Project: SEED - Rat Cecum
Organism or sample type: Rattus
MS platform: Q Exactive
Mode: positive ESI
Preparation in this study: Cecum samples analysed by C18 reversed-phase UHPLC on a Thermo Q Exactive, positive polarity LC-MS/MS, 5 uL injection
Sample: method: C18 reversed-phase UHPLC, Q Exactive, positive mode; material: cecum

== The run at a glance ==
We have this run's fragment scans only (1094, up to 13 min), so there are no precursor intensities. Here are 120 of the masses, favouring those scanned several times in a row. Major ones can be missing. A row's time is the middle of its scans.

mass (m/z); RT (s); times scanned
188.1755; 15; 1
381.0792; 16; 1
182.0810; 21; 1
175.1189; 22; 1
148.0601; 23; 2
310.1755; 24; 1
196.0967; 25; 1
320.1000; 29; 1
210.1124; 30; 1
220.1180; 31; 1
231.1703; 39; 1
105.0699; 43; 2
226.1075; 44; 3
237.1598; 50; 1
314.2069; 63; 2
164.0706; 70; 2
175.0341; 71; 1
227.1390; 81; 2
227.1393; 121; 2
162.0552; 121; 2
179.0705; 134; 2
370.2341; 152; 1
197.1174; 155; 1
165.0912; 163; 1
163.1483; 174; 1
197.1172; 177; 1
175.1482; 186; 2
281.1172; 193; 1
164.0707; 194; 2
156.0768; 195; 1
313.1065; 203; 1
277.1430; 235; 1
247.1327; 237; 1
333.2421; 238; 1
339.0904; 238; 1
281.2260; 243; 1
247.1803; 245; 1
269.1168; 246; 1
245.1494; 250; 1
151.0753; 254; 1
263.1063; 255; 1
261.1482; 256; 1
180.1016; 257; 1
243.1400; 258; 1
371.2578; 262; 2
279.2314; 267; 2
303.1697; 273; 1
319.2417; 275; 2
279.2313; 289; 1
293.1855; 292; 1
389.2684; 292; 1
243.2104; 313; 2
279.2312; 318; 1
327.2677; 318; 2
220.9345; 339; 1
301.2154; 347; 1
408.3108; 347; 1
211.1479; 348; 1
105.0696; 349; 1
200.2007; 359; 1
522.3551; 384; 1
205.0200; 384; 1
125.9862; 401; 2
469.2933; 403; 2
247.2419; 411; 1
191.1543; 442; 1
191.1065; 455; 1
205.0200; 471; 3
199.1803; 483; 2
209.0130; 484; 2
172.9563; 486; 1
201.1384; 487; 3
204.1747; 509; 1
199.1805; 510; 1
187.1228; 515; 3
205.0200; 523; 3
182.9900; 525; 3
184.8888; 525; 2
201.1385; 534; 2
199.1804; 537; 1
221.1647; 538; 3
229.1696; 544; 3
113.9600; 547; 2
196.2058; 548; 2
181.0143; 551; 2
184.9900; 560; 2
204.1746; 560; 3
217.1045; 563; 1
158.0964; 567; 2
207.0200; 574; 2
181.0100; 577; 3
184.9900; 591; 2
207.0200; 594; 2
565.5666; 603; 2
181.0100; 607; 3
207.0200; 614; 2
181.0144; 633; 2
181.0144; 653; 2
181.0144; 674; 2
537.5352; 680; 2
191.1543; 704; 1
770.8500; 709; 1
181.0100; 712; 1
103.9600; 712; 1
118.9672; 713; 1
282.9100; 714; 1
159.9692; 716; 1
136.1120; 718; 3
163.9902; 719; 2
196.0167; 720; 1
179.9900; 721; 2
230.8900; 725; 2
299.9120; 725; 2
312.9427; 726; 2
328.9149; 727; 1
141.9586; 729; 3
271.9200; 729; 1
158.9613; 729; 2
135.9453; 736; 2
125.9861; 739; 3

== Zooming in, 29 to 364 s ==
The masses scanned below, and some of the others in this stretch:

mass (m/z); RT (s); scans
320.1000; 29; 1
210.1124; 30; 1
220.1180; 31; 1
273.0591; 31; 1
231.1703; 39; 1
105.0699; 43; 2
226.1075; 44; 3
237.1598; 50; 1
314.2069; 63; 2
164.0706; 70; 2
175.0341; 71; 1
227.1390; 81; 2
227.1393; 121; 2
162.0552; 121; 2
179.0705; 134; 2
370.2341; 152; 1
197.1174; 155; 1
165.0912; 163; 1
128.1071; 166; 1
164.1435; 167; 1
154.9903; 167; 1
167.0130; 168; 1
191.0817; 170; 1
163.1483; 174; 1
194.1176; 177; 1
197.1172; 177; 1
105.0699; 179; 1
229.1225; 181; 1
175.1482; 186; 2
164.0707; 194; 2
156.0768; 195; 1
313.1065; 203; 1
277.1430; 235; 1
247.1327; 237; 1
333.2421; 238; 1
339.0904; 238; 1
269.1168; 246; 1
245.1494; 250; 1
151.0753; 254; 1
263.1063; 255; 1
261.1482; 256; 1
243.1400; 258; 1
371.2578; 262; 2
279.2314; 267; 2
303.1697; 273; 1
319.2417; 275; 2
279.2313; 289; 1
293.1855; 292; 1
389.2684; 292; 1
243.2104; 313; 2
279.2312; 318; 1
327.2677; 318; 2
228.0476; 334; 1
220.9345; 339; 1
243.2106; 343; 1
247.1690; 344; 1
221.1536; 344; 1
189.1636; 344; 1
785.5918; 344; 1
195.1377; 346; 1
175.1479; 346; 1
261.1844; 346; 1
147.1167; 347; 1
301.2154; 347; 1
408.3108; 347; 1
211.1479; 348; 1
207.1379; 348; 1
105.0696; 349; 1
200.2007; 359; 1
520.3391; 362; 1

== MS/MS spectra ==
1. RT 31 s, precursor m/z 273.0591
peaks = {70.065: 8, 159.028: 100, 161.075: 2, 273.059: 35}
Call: The ion is C10H10N4NaO4+. This ion alone may not settle the call. (p = 0.93).
Peak assignments: 70.065 C4H8N+; 159.028 C5H4N4NaO+ (C5H6O3 lost); 273.059 C10H10N4NaO4+ (precursor)

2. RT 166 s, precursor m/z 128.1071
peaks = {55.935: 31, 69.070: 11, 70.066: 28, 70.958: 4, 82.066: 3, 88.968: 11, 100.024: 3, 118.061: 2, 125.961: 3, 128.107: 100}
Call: Ion formula probably C7H14NO+.

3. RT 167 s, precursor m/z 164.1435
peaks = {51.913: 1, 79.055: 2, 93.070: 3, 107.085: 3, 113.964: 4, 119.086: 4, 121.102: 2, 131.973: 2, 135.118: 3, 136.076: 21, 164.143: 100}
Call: The ion is C11H18N+. A better scan would help confirm this.

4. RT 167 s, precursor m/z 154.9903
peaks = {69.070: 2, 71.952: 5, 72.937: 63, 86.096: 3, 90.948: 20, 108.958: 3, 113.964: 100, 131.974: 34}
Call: Likely inorganic or metal-containing ion. (p = 0.80)

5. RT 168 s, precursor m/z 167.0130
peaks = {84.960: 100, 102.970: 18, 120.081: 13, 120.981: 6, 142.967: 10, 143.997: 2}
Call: Probably not a sample metabolite as such: calcium adduct ion, CaC5H7N2O2+. (p = 0.86)

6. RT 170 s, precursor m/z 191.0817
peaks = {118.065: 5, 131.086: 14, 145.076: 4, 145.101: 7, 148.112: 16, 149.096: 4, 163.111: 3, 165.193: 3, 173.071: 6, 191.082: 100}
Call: Ion formula probably C10H11N2O2+. A better scan would help confirm this.

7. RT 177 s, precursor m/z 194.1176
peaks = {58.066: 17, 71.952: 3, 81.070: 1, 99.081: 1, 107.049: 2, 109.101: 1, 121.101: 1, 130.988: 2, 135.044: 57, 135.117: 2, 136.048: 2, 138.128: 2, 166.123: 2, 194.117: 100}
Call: [M]+ of C11H16NO2; best candidate, uncertain: (4-carboxyphenyl)methyl-trimethylazanium, C[N+](C)(C)Cc1ccc(C(=O)O)cc1. (p = 0.56).
Ranked candidates for C11H16NO2 [M]+: (4-carboxyphenyl)methyl-trimethylazanium, C[N+](C)(C)Cc1ccc(C(=O)O)cc1 (0.56); (3-carboxyphenyl)methyl-trimethylazanium, C[N+](C)(C)Cc1cccc(C(=O)O)c1 (0.06); other (0.38)
Peak assignments: 58.066 C3H8N+ (C8H8O2 lost); 107.049 C7H7O+ (C4H9NO lost); 135.044 C8H7O2+ (C3H9N lost); 194.117 C11H16NO2+ (precursor)

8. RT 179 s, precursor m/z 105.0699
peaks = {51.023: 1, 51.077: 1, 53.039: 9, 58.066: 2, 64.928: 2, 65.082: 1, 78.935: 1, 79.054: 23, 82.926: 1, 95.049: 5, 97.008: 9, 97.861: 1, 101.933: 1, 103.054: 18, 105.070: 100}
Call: The ion is C8H9+. A better scan would help confirm this.

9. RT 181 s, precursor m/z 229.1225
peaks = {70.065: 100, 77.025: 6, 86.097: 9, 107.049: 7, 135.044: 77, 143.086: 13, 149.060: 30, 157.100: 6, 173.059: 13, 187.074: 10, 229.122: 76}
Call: Losses from the precursor: C4H8 to 173.059. Fragments with one fitting formula: 143.086 C11H11+, 107.049 C7H7O+, 86.097 C5H12N+, 70.065 C4H8N+.

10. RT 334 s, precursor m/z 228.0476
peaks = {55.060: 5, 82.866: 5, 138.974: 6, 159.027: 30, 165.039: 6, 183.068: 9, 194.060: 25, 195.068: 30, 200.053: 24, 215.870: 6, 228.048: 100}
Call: The ion is C13H10NOS+. (p = 1.00).
Peak assignments: 159.027 C10H7S+ (C3H3NO lost); 183.068 C12H9NO+•; 194.060 C13H8NO+ (H2S lost); 195.068 C13H9NO+•; 200.053 C12H10NS+ (CO lost); 228.048 C13H10NOS+ (precursor)

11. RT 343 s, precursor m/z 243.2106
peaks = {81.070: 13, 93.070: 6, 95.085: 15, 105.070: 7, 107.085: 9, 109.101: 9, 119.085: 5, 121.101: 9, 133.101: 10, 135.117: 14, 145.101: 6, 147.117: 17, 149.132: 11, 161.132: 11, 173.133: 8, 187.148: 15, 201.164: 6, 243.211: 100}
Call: The ion is C18H27+. (p = 1.00).
Peak assignments: 81.070 C6H9+ (C12H18 lost); 93.070 C7H9+ (C11H18 lost); 95.085 C7H11+ (C11H16 lost); 105.070 C8H9+ (C10H18 lost); 107.085 C8H11+ (C10H16 lost); 109.101 C8H13+ (C10H14 lost); 119.085 C9H11+ (C9H16 lost); 121.101 C9H13+ (C9H14 lost); 133.101 C10H13+ (C8H14 lost); 135.117 C10H15+ (C8H12 lost); 145.101 C11H13+ (C7H14 lost); 147.117 C11H15+ (C7H12 lost); 149.132 C11H17+ (C7H10 lost); 161.132 C12H17+ (C6H10 lost); 173.133 C13H17+ (C5H10 lost); 187.148 C14H19+ (C4H8 lost); 201.164 C15H21+ (C3H6 lost); 243.211 C18H27+ (precursor)

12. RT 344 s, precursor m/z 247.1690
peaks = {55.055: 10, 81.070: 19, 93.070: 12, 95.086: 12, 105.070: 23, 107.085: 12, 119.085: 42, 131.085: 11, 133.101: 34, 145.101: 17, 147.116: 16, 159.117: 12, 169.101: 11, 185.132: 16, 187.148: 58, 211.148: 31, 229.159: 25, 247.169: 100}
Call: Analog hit: 7-methylidene-10-oxo-4-propan-2-ylundec-5-enoic acid | C=C(C=CC(CCC(=O)O)C(C)C)CCC(C)=O | [M+H-H2O]+ | delta +12.0000 | +C. Ion formula C16H23O2+. Treat the relationship as a lead only.
Peak assignments: 55.055 C4H7+ (C12H16O2 lost); 81.070 C6H9+ (C10H14O2 lost); 93.070 C7H9+ (C9H14O2 lost); 95.086 C7H11+ (C9H12O2 lost); 105.070 C8H9+ (C8H14O2 lost); 107.085 C8H11+ (C8H12O2 lost); 119.085 C9H11+ (C7H12O2 lost); 131.085 C10H11+ (C6H12O2 lost); 133.101 C10H13+ (C6H10O2 lost); 145.101 C11H13+ (C5H10O2 lost); 147.116 C11H15+ (C5H8O2 lost); 159.117 C12H15+ (C4H8O2 lost); 169.101 C13H13+; 185.132 C14H17+ (C2H6O2 lost); 187.148 C14H19+ (C2H4O2 lost); 211.148 C16H19+ (2 H2O lost); 229.159 C16H21O+ (H2O lost); 247.169 C16H23O2+ (precursor)

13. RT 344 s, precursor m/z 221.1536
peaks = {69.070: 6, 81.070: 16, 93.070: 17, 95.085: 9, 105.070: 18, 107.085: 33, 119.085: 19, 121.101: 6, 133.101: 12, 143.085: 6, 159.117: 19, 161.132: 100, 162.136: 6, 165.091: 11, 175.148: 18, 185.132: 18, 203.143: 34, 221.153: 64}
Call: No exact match. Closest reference: Walleminone, C=C1CC(O)C(O)C(C)C(=O)CC2C1CC2(C)C ([M+H-H2O]+ 235.1693), shifted by -14.0157 (-CH2). That gives C14H21O2+. The formula is firmer than the structure.
Peak assignments: 69.070 C5H9+ (C9H12O2 lost); 81.070 C6H9+ (C8H12O2 lost); 93.070 C7H9+ (C7H12O2 lost); 95.085 C7H11+ (C7H10O2 lost); 105.070 C8H9+ (C6H12O2 lost); 107.085 C8H11+ (C6H10O2 lost); 119.085 C9H11+ (C5H10O2 lost); 121.101 C9H13+ (C5H8O2 lost); 133.101 C10H13+ (C4H8O2 lost); 143.085 C11H11+; 159.117 C12H15+ (C2H6O2 lost); 161.132 C12H17+ (C2H4O2 lost); 165.091 C10H13O2+ (C4H8 lost); 175.148 C13H19+ (CH2O2 lost); 185.132 C14H17+ (2 H2O lost); 203.143 C14H19O+ (H2O lost); 221.153 C14H21O2+ (precursor)

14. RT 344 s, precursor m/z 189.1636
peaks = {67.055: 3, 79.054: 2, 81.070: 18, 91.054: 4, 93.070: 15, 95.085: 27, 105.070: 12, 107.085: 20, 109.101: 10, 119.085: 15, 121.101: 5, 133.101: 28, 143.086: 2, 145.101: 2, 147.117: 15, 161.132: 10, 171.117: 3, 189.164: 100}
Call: The ion is C14H21+. (p = 1.00).
Peak assignments: 67.055 C5H7+ (C9H14 lost); 79.054 C6H7+ (C8H14 lost); 81.070 C6H9+ (C8H12 lost); 91.054 C7H7+ (C7H14 lost); 93.070 C7H9+ (C7H12 lost); 95.085 C7H11+ (C7H10 lost); 105.070 C8H9+ (C6H12 lost); 107.085 C8H11+ (C6H10 lost); 109.101 C8H13+ (C6H8 lost); 119.085 C9H11+ (C5H10 lost); 121.101 C9H13+ (C5H8 lost); 133.101 C10H13+ (C4H8 lost); 145.101 C11H13+ (C3H8 lost); 147.117 C11H15+ (C3H6 lost); 161.132 C12H17+ (C2H4 lost); 189.164 C14H21+ (precursor)

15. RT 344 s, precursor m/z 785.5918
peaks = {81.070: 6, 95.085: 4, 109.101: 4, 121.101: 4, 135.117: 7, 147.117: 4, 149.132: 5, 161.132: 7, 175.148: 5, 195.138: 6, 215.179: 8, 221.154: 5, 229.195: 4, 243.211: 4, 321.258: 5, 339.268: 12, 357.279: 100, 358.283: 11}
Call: The ion is C48H81O8+. (p = 1.00). Class: Steroids and steroid derivatives.
Peak assignments: 81.070 C6H9+; 95.085 C7H11+; 109.101 C8H13+; 121.101 C9H13+; 135.117 C10H15+; 149.132 C11H17+; 161.132 C12H17+; 175.148 C13H19+; 195.138 C12H19O2+; 215.179 C16H23+; 221.154 C14H21O2+; 243.211 C18H27+; 321.258 C24H33+; 339.268 C24H35O+; 357.279 C24H37O2+

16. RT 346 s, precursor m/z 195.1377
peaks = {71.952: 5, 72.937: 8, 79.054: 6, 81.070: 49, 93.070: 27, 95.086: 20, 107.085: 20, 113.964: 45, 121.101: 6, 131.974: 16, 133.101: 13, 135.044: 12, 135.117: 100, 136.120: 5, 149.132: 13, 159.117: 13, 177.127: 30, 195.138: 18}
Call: Ion C12H19O2+, likely [M+H]+ of C12H18O2; structure open. (p = 0.96). Class: Lactones.
Peak assignments: 79.054 C6H7+ (C6H12O2 lost); 81.070 C6H9+ (C6H10O2 lost); 93.070 C7H9+ (C5H10O2 lost); 95.086 C7H11+ (C5H8O2 lost); 107.085 C8H11+ (C4H8O2 lost); 121.101 C9H13+ (C3H6O2 lost); 133.101 C10H13+ (C2H6O2 lost); 135.117 C10H15+ (C2H4O2 lost); 149.132 C11H17+ (CH2O2 lost); 159.117 C12H15+ (2 H2O lost); 177.127 C12H17O+ (H2O lost); 195.138 C12H19O2+ (precursor)

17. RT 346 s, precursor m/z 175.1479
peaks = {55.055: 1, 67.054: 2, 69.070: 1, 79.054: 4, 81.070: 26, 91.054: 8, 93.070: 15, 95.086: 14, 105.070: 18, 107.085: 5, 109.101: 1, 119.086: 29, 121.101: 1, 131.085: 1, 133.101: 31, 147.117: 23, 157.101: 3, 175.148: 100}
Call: The ion is C13H19+. (p = 1.00).
Peak assignments: 67.054 C5H7+ (C8H12 lost); 79.054 C6H7+ (C7H12 lost); 81.070 C6H9+ (C7H10 lost); 91.054 C7H7+ (C6H12 lost); 93.070 C7H9+ (C6H10 lost); 95.086 C7H11+ (C6H8 lost); 105.070 C8H9+ (C5H10 lost); 107.085 C8H11+ (C5H8 lost); 119.086 C9H11+ (C4H8 lost); 133.101 C10H13+ (C3H6 lost); 147.117 C11H15+ (C2H4 lost); 175.148 C13H19+ (precursor)

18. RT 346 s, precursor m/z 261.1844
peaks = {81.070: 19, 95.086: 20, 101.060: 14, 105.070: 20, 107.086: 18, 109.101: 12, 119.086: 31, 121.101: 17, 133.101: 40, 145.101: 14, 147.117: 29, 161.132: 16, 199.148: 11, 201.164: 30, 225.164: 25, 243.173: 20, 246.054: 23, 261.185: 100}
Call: The ion is C17H25O2+. (p = 1.00).
Peak assignments: 81.070 C6H9+ (C11H16O2 lost); 95.086 C7H11+ (C10H14O2 lost); 101.060 C5H9O2+ (C12H16 lost); 105.070 C8H9+ (C9H16O2 lost); 107.086 C8H11+ (C9H14O2 lost); 109.101 C8H13+ (C9H12O2 lost); 119.086 C9H11+ (C8H14O2 lost); 121.101 C9H13+ (C8H12O2 lost); 133.101 C10H13+ (C7H12O2 lost); 145.101 C11H13+ (C6H12O2 lost); 147.117 C11H15+ (C6H10O2 lost); 161.132 C12H17+ (C5H8O2 lost); 199.148 C15H19+ (C2H6O2 lost); 201.164 C15H21+ (C2H4O2 lost); 225.164 C17H21+ (2 H2O lost); 243.173 C17H23O+ (H2O lost); 261.185 C17H25O2+ (precursor)

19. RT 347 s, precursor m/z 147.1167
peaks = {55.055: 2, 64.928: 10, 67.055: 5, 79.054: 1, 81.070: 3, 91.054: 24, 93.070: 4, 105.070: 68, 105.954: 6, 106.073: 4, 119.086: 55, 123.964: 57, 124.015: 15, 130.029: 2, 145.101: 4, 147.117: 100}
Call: The ion is C11H15+. (p = 1.00).
Peak assignments: 67.055 C5H7+ (C6H8 lost); 81.070 C6H9+ (C5H6 lost); 91.054 C7H7+ (C4H8 lost); 93.070 C7H9+ (C4H6 lost); 105.070 C8H9+ (C3H6 lost); 119.086 C9H11+ (C2H4 lost); 147.117 C11H15+ (precursor)

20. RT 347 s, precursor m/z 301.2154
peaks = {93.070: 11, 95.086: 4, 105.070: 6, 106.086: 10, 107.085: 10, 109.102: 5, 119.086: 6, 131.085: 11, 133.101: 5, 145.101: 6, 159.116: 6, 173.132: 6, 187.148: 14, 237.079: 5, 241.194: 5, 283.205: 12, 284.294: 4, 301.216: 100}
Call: The ion is C20H29O2+. (p = 0.93).
Peak assignments: 93.070 C7H9+; 95.086 C7H11+; 105.070 C8H9+ (C12H20O2 lost); 107.085 C8H11+ (C12H18O2 lost); 109.102 C8H13+ (C12H16O2 lost); 119.086 C9H11+ (C11H18O2 lost); 131.085 C10H11+ (C10H18O2 lost); 133.101 C10H13+ (C10H16O2 lost); 145.101 C11H13+ (C9H16O2 lost); 159.116 C12H15+ (C8H14O2 lost); 173.132 C13H17+ (C7H12O2 lost); 187.148 C14H19+ (C6H10O2 lost); 241.194 C18H25+ (C2H4O2 lost); 283.205 C20H27O+ (H2O lost); 301.216 C20H29O2+ (precursor)

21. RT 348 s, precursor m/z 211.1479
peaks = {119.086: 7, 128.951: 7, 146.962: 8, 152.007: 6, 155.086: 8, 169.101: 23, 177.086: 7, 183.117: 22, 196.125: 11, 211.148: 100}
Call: The ion is C16H19+. (p = 1.00).
Peak assignments: 119.086 C9H11+ (C7H8 lost); 155.086 C12H11+ (C4H8 lost); 169.101 C13H13+ (C3H6 lost); 183.117 C14H15+ (C2H4 lost); 196.125 C15H16+•; 211.148 C16H19+ (precursor)

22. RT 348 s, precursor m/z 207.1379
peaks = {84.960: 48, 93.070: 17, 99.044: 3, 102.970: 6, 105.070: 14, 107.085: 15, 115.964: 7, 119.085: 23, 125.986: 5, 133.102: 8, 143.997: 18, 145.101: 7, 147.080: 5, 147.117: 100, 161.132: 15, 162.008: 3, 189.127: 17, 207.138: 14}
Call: The ion is C13H19O2+. (p = 1.00).
Peak assignments: 93.070 C7H9+ (C6H10O2 lost); 105.070 C8H9+ (C5H10O2 lost); 107.085 C8H11+ (C5H8O2 lost); 119.085 C9H11+ (C4H8O2 lost); 133.102 C10H13+ (C3H6O2 lost); 145.101 C11H13+ (C2H6O2 lost); 147.080 C10H11O+ (C3H8O lost); 147.117 C11H15+ (C2H4O2 lost); 161.132 C12H17+ (CH2O2 lost); 189.127 C13H17O+ (H2O lost); 207.138 C13H19O2+ (precursor)

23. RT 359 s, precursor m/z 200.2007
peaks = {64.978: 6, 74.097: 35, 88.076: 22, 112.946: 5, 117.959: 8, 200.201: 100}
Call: Ion C12H26NO+, likely [M+H]+ of C12H25NO; structure open. (p = 0.96).
Ranked candidates for C12H25NO [M+H]+: Dodecanamide, CCCCCCCCCCCC(N)=O (0.28); N,N-di(butan-2-yl)butanamide, CCCC(=O)N(C(C)CC)C(C)CC (0.03); other (0.69)
Peak assignments: 74.097 C4H12N+ (C8H14O lost); 88.076 C4H10NO+ (C8H16 lost); 200.201 C12H26NO+ (precursor)

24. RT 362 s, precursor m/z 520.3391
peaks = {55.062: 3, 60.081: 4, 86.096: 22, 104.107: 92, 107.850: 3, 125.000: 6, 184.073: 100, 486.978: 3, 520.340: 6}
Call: LPC 18:2, C26H50NO7P, [M+H]+; lysophosphatidylcholine by its class-specific fragments.
Peak assignments: 60.081 C3H10N+; 86.096 C5H12N+; 104.107 C5H14NO+; 125.000 C2H6O4P+; 184.073 C5H15NO4P+; 520.340 C26H51NO7P+ (precursor)

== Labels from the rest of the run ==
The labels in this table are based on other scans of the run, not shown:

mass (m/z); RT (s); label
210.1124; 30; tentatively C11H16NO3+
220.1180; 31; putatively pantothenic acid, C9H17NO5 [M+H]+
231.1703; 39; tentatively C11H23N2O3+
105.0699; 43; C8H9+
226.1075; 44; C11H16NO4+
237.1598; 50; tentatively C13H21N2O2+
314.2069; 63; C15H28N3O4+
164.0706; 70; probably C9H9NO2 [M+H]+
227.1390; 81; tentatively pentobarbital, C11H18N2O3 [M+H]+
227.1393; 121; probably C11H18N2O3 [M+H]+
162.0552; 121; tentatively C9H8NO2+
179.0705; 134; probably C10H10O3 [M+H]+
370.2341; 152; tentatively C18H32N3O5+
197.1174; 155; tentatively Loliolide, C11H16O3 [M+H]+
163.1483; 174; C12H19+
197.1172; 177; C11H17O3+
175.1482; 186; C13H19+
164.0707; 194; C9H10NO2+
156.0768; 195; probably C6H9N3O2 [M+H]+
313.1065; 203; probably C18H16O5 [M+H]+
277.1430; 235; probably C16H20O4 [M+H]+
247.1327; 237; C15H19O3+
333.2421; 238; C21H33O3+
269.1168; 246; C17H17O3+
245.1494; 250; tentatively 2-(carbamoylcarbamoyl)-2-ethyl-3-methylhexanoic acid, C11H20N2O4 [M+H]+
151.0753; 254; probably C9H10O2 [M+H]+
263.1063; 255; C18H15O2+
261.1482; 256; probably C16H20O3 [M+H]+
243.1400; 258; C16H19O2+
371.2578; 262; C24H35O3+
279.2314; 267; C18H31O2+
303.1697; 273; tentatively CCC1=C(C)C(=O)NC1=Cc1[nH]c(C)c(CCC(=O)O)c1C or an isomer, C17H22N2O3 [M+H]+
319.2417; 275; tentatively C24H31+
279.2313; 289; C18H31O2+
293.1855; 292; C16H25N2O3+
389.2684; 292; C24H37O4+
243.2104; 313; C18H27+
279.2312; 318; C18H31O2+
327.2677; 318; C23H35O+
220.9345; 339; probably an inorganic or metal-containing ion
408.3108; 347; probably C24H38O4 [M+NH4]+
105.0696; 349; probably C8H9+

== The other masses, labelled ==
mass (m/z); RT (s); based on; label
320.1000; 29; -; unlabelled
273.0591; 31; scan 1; probably C10H10N4NaO4+
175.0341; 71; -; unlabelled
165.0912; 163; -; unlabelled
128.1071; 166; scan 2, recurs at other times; tentatively C7H14NO+ (perhaps background, or a peak's tail)
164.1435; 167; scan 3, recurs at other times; probably C11H18N+ (perhaps background, or a peak's tail)
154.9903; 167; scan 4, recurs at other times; probably an inorganic or metal-containing ion (perhaps background, or a peak's tail)
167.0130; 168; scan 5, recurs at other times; probably a calcium adduct ion (perhaps background, or a peak's tail)
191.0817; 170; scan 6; tentatively C10H11N2O2+
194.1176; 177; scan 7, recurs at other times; tentatively (4-carboxyphenyl)methyl-trimethylazanium, C11H16NO2 [M]+, usually a lab contaminant (perhaps background, or a peak's tail)
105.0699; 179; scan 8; probably C8H9+
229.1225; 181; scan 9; unlabelled
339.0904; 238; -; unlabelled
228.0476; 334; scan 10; C13H10NOS+
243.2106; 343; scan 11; C18H27+
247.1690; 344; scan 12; C16H23O2+
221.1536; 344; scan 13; C14H21O2+
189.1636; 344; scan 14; C14H21+
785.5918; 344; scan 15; C48H81O8+
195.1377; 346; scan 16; probably C12H18O2 [M+H]+
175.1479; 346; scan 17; C13H19+
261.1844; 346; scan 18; C17H25O2+
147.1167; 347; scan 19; C11H15+
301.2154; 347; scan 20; C20H29O2+
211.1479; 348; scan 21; C16H19+
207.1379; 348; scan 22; C13H19O2+
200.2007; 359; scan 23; probably C12H25NO [M+H]+
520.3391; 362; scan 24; LPC 18:2, C26H50NO7P [M+H]+